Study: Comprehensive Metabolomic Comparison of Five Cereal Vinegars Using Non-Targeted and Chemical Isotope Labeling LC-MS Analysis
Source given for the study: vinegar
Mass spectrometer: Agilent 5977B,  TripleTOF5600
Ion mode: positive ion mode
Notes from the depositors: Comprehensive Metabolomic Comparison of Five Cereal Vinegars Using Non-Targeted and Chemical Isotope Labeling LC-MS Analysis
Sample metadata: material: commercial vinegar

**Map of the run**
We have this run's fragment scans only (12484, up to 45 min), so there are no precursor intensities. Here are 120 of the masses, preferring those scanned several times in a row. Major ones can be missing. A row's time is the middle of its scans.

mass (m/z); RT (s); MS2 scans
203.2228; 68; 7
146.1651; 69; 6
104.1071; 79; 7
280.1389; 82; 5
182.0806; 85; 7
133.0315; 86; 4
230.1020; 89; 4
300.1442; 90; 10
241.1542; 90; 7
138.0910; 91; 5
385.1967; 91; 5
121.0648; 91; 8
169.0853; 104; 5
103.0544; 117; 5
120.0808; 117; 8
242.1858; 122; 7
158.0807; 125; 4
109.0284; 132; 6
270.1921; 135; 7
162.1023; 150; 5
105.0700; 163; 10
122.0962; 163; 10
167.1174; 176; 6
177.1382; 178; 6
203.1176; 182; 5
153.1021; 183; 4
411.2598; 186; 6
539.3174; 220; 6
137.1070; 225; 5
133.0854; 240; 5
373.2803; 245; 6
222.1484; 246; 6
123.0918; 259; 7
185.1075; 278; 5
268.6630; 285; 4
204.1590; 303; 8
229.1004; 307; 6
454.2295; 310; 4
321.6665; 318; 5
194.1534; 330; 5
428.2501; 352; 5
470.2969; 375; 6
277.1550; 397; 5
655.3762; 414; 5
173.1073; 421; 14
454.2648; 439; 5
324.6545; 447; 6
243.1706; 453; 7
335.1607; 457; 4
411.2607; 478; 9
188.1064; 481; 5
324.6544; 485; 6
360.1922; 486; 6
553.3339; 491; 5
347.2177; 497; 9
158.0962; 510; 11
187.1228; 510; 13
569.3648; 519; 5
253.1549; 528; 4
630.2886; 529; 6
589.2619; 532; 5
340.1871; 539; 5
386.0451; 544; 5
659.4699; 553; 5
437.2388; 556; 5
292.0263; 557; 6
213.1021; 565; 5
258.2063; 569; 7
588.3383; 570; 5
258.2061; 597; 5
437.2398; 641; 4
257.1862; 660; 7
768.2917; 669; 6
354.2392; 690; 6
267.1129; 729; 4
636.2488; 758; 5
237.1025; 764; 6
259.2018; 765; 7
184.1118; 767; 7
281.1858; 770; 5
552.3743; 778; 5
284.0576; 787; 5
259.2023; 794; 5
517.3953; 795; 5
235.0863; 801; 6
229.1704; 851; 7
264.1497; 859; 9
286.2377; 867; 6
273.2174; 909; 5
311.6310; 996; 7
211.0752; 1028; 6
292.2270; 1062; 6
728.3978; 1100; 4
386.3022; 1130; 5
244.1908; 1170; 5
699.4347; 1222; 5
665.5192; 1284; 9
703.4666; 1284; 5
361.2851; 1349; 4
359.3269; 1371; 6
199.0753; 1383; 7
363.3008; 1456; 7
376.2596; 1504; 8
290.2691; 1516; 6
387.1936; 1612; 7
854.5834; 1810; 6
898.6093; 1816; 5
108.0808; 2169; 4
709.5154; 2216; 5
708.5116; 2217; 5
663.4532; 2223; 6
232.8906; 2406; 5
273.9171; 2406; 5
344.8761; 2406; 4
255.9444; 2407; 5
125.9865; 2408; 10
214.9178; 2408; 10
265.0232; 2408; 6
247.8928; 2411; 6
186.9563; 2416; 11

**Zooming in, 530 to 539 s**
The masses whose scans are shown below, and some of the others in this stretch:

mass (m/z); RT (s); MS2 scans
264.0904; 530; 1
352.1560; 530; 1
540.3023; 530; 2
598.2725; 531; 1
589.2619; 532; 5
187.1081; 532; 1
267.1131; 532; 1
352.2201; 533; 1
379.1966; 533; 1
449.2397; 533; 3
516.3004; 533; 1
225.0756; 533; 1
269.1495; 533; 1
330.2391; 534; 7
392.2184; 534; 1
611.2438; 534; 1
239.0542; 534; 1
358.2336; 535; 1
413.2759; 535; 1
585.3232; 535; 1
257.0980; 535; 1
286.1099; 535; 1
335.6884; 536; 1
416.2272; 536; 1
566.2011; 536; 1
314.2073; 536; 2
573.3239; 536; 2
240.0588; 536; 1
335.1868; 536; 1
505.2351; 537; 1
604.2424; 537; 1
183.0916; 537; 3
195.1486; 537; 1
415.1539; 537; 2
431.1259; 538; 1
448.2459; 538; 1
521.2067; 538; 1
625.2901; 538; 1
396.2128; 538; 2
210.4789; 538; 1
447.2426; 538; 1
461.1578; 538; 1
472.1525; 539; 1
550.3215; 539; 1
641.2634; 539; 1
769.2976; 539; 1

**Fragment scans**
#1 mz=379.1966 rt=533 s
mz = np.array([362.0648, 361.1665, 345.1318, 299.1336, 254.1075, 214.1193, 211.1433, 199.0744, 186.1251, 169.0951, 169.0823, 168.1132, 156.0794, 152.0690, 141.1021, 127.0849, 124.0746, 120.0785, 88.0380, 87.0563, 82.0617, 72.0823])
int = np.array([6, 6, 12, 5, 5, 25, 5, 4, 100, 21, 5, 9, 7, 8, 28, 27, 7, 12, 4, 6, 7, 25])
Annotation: Tentatively Asn-Val-Phe, CC(C)C(NC(=O)C(N)CC(N)=O)C(=O)NC(Cc1ccccc1)C(=O)O or a related isomer (C18H26N4O5, [M+H]+). Confidence 0.63.
Assigned peaks:
299.1336 C12H19N4O5+ loss of C6H8
214.1193 C9H16N3O3+
211.1433 C11H19N2O2+
199.0744 C13H11O2+
169.0823 C4H13N2O5+
168.1132 C8H14N3O+
141.1021 C7H13N2O+
87.0563 C3H7N2O+

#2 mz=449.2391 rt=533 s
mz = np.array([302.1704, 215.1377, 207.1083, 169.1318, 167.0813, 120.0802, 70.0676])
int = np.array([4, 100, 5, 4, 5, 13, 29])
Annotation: Ion C22H33N4O6+, likely [M+H]+ of C22H32N4O6; structure open. Confidence 0.96.
Assigned peaks:
302.1704 C13H24N3O5+
215.1377 C10H19N2O3+
207.1083 C6H15N4O4+
167.0813 C8H11N2O2+
120.0802 C8H10N+
Candidates for C22H32N4O6 [M+H]+, with the chance of each:
CC(C)C(NC(=O)C1CCCN1C(=O)C(CO)NC(=O)C(N)Cc1ccccc1)C(=O)O (in silico): 0.17
CC(C)C(NC(=O)C1CCCN1C(=O)C(Cc1ccccc1)NC(=O)C(N)CO)C(=O)O (in silico): 0.03
something else: 0.80

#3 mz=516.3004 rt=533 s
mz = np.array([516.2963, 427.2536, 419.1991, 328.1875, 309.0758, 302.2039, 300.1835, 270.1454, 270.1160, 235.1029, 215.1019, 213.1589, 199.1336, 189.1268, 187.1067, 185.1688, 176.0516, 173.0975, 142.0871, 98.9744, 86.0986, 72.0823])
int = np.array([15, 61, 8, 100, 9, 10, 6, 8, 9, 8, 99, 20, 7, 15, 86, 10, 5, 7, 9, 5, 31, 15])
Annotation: Ion formula probably C23H42N5O8+. Confidence 0.54.
Assigned peaks:
427.2536 C20H35N4O6+ loss of C3H7NO2
328.1875 C15H26N3O5+
270.1454 C12H20N3O4+
235.1029 C7H15N4O5+
215.1019 C9H15N2O4+
213.1589 C11H21N2O2+
199.1336 C11H19O3+
189.1268 C13H17O+
173.0975 C12H13O+
142.0871 C7H12NO2+
Candidates for C23H41N5O8 [M+H]+, with the chance of each:
CC(C)CC(NC(=O)C(CC(C)C)NC(=O)C(CC(=O)O)NC(=O)C(N)C(C)C)C(=O)NCC(=O)O: 0.29
something else: 0.71

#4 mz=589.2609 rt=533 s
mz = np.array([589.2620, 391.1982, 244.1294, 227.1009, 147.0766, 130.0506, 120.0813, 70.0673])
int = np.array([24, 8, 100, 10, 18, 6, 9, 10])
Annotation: Likely NC(=O)CCC(NC(=O)C1CCCN1C(=O)C(Cc1ccccc1)NC(=O)C(CO)NC(=O)C1CCC(=O)N1)C(=O)O or a close isomer (C27H36N6O9, [M+H]+). Confidence 0.75.
Assigned peaks:
589.2620 C27H37N6O9+ (precursor)
244.1294 C10H18N3O4+
147.0766 C5H11N2O3+
130.0506 C5H8NO3+
120.0813 C8H10N+

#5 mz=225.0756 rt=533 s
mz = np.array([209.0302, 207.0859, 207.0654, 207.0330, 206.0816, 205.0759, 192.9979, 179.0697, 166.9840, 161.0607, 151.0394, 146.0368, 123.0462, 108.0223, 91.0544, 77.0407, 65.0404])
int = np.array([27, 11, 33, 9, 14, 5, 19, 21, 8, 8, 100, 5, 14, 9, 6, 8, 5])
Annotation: Composition C11H13O5+; not identified further. Another ion of the same compound would help confirm this. Confidence 0.97.
Assigned peaks:
207.0654 C11H11O4+ loss of H2O
179.0697 C10H11O3+ loss of CH2O2
161.0607 C10H9O2+ loss of CH2O2 + H2O
151.0394 C8H7O3+ loss of C3H6O2
91.0544 C7H7+

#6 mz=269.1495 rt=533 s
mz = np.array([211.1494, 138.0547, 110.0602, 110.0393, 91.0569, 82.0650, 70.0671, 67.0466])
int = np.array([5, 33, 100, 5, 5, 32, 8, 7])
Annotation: Ion C13H21N2O4+, likely [M+H]+ of C13H20N2O4; structure open. Confidence 0.95. Likely class: Carboxylic acids and derivatives.
Assigned peaks:
138.0547 C7H8NO2+
110.0602 C6H8NO+
82.0650 C5H8N+

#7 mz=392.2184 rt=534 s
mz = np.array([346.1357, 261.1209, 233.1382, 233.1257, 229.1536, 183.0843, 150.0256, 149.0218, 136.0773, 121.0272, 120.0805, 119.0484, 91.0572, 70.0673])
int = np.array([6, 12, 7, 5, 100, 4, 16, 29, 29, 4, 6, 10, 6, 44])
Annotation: Tentatively Tyr-Pro-Ile, CCC(C)C(NC(=O)C1CCCN1C(=O)C(N)Cc1ccc(O)cc1)C(=O)O or a related isomer (C20H29N3O5, [M+H]+). Confidence 0.51.
Assigned peaks:
233.1382 C11H21O5+
229.1536 C11H21N2O3+
120.0805 C8H10N+
119.0484 C8H7O+
Candidates for C20H29N3O5 [M+H]+, with the chance of each:
Tyr-Pro-Ile, CCC(C)C(NC(=O)C1CCCN1C(=O)C(N)Cc1ccc(O)cc1)C(=O)O: 0.09
Tyr-Pro-Leu, CC(C)CC(NC(=O)C1CCCN1C(=O)C(N)Cc1ccc(O)cc1)C(=O)O: 0.04
something else: 0.87

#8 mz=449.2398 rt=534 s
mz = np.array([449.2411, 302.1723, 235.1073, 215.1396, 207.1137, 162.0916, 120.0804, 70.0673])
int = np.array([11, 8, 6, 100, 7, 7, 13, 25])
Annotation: Ion C22H33N4O6+, likely [M+H]+ of C22H32N4O6; structure open. Confidence 0.95. Likely class: Polypeptides.
Assigned peaks:
449.2411 C22H33N4O6+ (precursor)
302.1723 C13H24N3O5+
235.1073 C12H15N2O3+
215.1396 C10H19N2O3+
207.1137 C11H15N2O2+
162.0916 C10H12NO+
120.0804 C8H10N+
Candidates for C22H32N4O6 [M+H]+, with the chance of each:
CC(C)C(NC(=O)C1CCCN1C(=O)C(CO)NC(=O)C(N)Cc1ccccc1)C(=O)O (in silico): 0.17
CC(C)C(NC(=O)C1CCCN1C(=O)C(Cc1ccccc1)NC(=O)C(N)CO)C(=O)O (in silico): 0.03
something else: 0.80

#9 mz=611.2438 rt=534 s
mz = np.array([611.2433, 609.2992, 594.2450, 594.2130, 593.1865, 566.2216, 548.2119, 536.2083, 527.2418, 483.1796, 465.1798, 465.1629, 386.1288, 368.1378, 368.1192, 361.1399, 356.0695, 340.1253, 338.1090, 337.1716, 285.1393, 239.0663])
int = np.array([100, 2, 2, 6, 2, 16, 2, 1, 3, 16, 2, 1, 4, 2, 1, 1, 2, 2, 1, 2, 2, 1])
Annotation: Appears at about the same time as scan 4, and the two masses fit one molecule, C27H36N6O9, as [M+H]+ there and [M+Na]+ here. Tentatively NC(=O)CCC(NC(=O)C1CCCN1C(=O)C(Cc1ccccc1)NC(=O)C(CO)NC(=O)C1CCC(=O)N1)C(=O)O or a related isomer (C27H36N6O9, [M+Na]+). Another ion of the same compound would help confirm this. Confidence 0.64.
Assigned peaks:
611.2433 C27H36N6NaO9+ (precursor)
594.2450 C27H35N6NaO8+•
594.2130 C27H33N5NaO9+ loss of NH3
566.2216 C26H33N5NaO8+ loss of CH3NO
548.2119 C26H31N5NaO7+ loss of CH5NO2
536.2083 C25H31N5NaO7+ loss of C2H5NO2
465.1798 C24H25N4O6+
356.0695 C11H15N3NaO9+

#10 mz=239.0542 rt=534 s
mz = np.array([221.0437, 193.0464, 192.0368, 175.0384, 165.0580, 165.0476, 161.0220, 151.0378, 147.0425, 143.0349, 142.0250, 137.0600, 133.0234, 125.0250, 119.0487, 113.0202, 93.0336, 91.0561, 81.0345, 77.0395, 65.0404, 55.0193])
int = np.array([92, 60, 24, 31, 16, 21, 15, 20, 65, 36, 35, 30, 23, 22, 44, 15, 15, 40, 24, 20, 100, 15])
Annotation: Ion C11H11O6+, likely [M+H]+ of C11H10O6; structure open.

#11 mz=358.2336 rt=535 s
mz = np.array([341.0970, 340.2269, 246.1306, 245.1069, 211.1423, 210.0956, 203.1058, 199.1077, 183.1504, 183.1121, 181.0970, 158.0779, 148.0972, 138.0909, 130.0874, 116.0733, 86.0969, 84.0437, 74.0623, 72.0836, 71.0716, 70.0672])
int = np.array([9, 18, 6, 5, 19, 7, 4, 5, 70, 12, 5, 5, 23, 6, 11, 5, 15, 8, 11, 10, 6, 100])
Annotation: By mass alone: 148.0972 C6H14NO3+, 130.0874 C6H12NO2+, 86.0969 C5H12N+.

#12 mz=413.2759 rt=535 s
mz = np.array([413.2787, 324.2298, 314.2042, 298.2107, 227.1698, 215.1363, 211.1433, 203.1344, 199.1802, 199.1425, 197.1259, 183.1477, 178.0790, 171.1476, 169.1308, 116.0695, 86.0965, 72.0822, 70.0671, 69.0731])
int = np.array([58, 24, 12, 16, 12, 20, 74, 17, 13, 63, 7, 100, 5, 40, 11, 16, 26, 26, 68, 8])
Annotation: By mass alone: 116.0695 C5H10NO2+, 86.0965 C5H12N+.

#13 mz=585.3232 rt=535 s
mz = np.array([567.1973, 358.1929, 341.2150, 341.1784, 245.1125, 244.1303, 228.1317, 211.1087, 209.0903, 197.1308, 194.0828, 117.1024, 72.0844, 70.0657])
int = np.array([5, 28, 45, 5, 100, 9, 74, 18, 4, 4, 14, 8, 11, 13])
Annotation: Ion C26H45N6O9+, likely [M+H]+ of C26H44N6O9; structure open. Confidence 0.96. Likely class: Polypeptides.
Assigned peaks:
358.1929 C11H28N5O8+
245.1125 C10H17N2O5+
244.1303 C10H18N3O4+
228.1317 C5H18N5O5+
211.1087 C10H15N2O3+
194.0828 C13H10N2+•
117.1024 C5H13N2O+
70.0657 C4H8N+

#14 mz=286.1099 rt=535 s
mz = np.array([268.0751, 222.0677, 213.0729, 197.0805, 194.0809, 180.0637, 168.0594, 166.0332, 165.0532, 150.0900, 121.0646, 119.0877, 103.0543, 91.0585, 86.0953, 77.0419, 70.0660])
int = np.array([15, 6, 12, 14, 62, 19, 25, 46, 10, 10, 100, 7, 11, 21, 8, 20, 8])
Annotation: By mass alone: 103.0543 C8H7+, 86.0953 C5H12N+, 70.0660 C4H8N+. Ranked ion formulas (unconfirmed): C13H20NO4S+ 0.43.

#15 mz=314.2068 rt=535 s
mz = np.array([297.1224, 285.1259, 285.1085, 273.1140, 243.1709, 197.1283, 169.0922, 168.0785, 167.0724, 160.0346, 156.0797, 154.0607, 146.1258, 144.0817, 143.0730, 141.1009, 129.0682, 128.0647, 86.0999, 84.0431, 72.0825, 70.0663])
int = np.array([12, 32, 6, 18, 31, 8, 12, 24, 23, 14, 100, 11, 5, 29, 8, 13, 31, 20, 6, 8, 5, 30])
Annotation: Ion formula probably C15H28N3O4+. A better scan would help confirm this. Confidence 0.67.
Assigned peaks:
243.1709 C12H23N2O3+ loss of C3H5NO
197.1283 C10H17N2O2+
168.0785 C9H12O3+•
167.0724 C12H9N+•
160.0346 C4H6N3O4+
156.0797 C11H10N+
154.0607 C6H8N3O2+
144.0817 C10H10N+
70.0663 C4H8N+

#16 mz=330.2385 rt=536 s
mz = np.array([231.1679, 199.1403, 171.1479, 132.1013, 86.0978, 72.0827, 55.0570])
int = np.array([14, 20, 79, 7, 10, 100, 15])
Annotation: Ion formula probably C16H32N3O4+. This spectrum alone may not be enough to confirm it. Much of the strong signal is not assigned to this ion.

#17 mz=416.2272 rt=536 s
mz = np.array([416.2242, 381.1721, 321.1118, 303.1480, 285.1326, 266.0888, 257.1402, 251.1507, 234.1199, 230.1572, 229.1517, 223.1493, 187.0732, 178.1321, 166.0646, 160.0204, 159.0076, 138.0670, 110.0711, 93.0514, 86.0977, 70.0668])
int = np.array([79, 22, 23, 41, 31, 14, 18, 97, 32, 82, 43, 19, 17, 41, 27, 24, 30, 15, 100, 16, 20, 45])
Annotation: By mass alone: 86.0977 C5H12N+.

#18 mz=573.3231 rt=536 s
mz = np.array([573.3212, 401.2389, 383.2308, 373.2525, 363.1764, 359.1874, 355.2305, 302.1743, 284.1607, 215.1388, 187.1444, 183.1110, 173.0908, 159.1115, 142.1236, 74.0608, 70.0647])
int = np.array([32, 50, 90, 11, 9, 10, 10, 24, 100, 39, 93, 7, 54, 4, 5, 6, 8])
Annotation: Ion formula probably C25H45N6O9+. Confidence 0.73.
Assigned peaks:
573.3212 C25H45N6O9+ (precursor)
401.2389 C18H33N4O6+
363.1764 C15H27N2O8+
359.1874 C10H27N6O8+
302.1743 C18H24NO3+
284.1607 C13H22N3O4+
215.1388 C10H19N2O3+
187.1444 C9H19N2O2+
142.1236 C8H16NO+
74.0608 C3H8NO+
70.0647 C4H8N+

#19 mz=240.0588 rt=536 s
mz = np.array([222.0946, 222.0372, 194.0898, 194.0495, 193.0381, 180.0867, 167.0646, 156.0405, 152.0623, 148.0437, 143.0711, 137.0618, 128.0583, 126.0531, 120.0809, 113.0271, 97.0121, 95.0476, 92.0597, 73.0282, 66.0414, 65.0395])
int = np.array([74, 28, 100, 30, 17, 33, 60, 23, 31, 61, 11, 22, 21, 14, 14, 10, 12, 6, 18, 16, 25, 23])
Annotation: By mass alone: 73.0282 C3H5O2+.

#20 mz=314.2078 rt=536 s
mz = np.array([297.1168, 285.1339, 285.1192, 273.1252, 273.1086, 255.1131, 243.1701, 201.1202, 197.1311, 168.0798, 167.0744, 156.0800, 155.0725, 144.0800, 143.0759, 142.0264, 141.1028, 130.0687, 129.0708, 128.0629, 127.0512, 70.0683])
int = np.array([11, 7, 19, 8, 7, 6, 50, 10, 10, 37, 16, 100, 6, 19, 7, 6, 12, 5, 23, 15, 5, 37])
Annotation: Ion formula probably C15H28N3O4+. A better scan would help confirm this. Confidence 0.72.
Assigned peaks:
243.1701 C12H23N2O3+ loss of C3H5NO
168.0798 C12H10N+
156.0800 C11H10N+
144.0800 C10H10N+
141.1028 C7H13N2O+
129.0708 C10H9+
128.0629 C10H8+•
127.0512 C5H7N2O2+

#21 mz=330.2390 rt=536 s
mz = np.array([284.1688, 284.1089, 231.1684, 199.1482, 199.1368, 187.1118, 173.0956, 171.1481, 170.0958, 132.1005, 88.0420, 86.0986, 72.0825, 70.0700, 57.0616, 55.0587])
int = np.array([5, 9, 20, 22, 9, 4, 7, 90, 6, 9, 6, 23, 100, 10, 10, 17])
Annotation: Ion formula probably C16H32N3O4+. This spectrum alone may not be enough to confirm it.

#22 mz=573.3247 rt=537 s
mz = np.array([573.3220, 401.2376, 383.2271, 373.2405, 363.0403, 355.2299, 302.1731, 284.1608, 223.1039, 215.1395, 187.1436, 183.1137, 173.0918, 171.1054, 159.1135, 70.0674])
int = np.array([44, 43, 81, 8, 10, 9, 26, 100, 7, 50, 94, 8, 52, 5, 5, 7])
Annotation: Ion C25H45N6O9+, likely [M+H]+ of C25H44N6O9; structure open. Confidence 0.70.
Assigned peaks:
573.3220 C25H45N6O9+ (precursor)
373.2405 C12H33N6O7+
355.2299 C12H31N6O6+
284.1608 C13H22N3O4+
223.1039 C6H15N4O5+
215.1395 C10H19N2O3+
187.1436 C9H19N2O2+
183.1137 C9H15N2O2+
173.0918 C7H13N2O3+
159.1135 C7H15N2O2+

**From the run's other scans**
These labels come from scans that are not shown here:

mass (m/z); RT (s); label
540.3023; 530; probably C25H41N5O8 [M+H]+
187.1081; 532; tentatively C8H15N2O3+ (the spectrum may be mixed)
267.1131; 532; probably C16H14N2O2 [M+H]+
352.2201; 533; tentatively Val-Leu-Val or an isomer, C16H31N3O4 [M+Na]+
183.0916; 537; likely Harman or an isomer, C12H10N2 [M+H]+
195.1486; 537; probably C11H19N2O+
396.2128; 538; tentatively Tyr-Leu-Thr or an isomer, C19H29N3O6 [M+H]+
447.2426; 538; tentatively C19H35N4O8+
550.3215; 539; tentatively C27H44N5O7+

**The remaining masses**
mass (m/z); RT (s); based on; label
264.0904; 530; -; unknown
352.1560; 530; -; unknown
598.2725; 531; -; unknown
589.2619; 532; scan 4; likely NC(=O)CCC(NC(=O)C1CCCN1C(=O)C(Cc1ccccc1)NC(=O)C(CO)NC(=O)C1CCC(=O)N1)C(=O)O or an isomer, C27H36N6O9 [M+H]+
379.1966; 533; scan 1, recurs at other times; tentatively Asn-Val-Phe or an isomer, C18H26N4O5 [M+H]+ (perhaps background, or a peak's tail)
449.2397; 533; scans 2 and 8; probably C22H32N4O6 [M+H]+
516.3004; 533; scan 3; tentatively C23H42N5O8+
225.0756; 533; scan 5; probably C11H13O5+
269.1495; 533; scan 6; probably C13H20N2O4 [M+H]+
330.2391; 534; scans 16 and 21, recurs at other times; tentatively C16H32N3O4+ (the spectrum may be mixed) (perhaps background, or a peak's tail)
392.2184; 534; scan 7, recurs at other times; tentatively Tyr-Pro-Ile or an isomer, C20H29N3O5 [M+H]+ (perhaps background, or a peak's tail)
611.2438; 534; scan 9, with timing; probably [M+Na]+ of the molecule that gives 589.2619 (C27H36N6O9)
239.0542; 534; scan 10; probably C11H10O6 [M+H]+
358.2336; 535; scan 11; unknown
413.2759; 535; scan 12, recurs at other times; unknown (perhaps background, or a peak's tail)
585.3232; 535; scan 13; probably C26H44N6O9 [M+H]+
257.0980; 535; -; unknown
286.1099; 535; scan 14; unknown
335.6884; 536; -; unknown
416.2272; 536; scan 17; unknown
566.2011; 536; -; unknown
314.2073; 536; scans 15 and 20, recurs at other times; tentatively C15H28N3O4+ (perhaps background, or a peak's tail)
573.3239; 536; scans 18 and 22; probably C25H44N6O9 [M+H]+
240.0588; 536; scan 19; unknown
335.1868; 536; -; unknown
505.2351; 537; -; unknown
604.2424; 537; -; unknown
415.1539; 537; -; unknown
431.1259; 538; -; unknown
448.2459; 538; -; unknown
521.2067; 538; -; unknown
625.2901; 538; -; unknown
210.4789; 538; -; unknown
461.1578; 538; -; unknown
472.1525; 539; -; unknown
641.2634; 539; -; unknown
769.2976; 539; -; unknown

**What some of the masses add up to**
- At 532 s, 2 masses probably come from one molecule, likely NC(=O)CCC(NC(=O)C1CCCN1C(=O)C(Cc1ccccc1)NC(=O)C(CO)NC(=O)C1CCC(=O)N1)C(=O)O or an isomer (C27H36N6O9): 589.2619 [M+H]+ and 611.2438 [M+Na]+.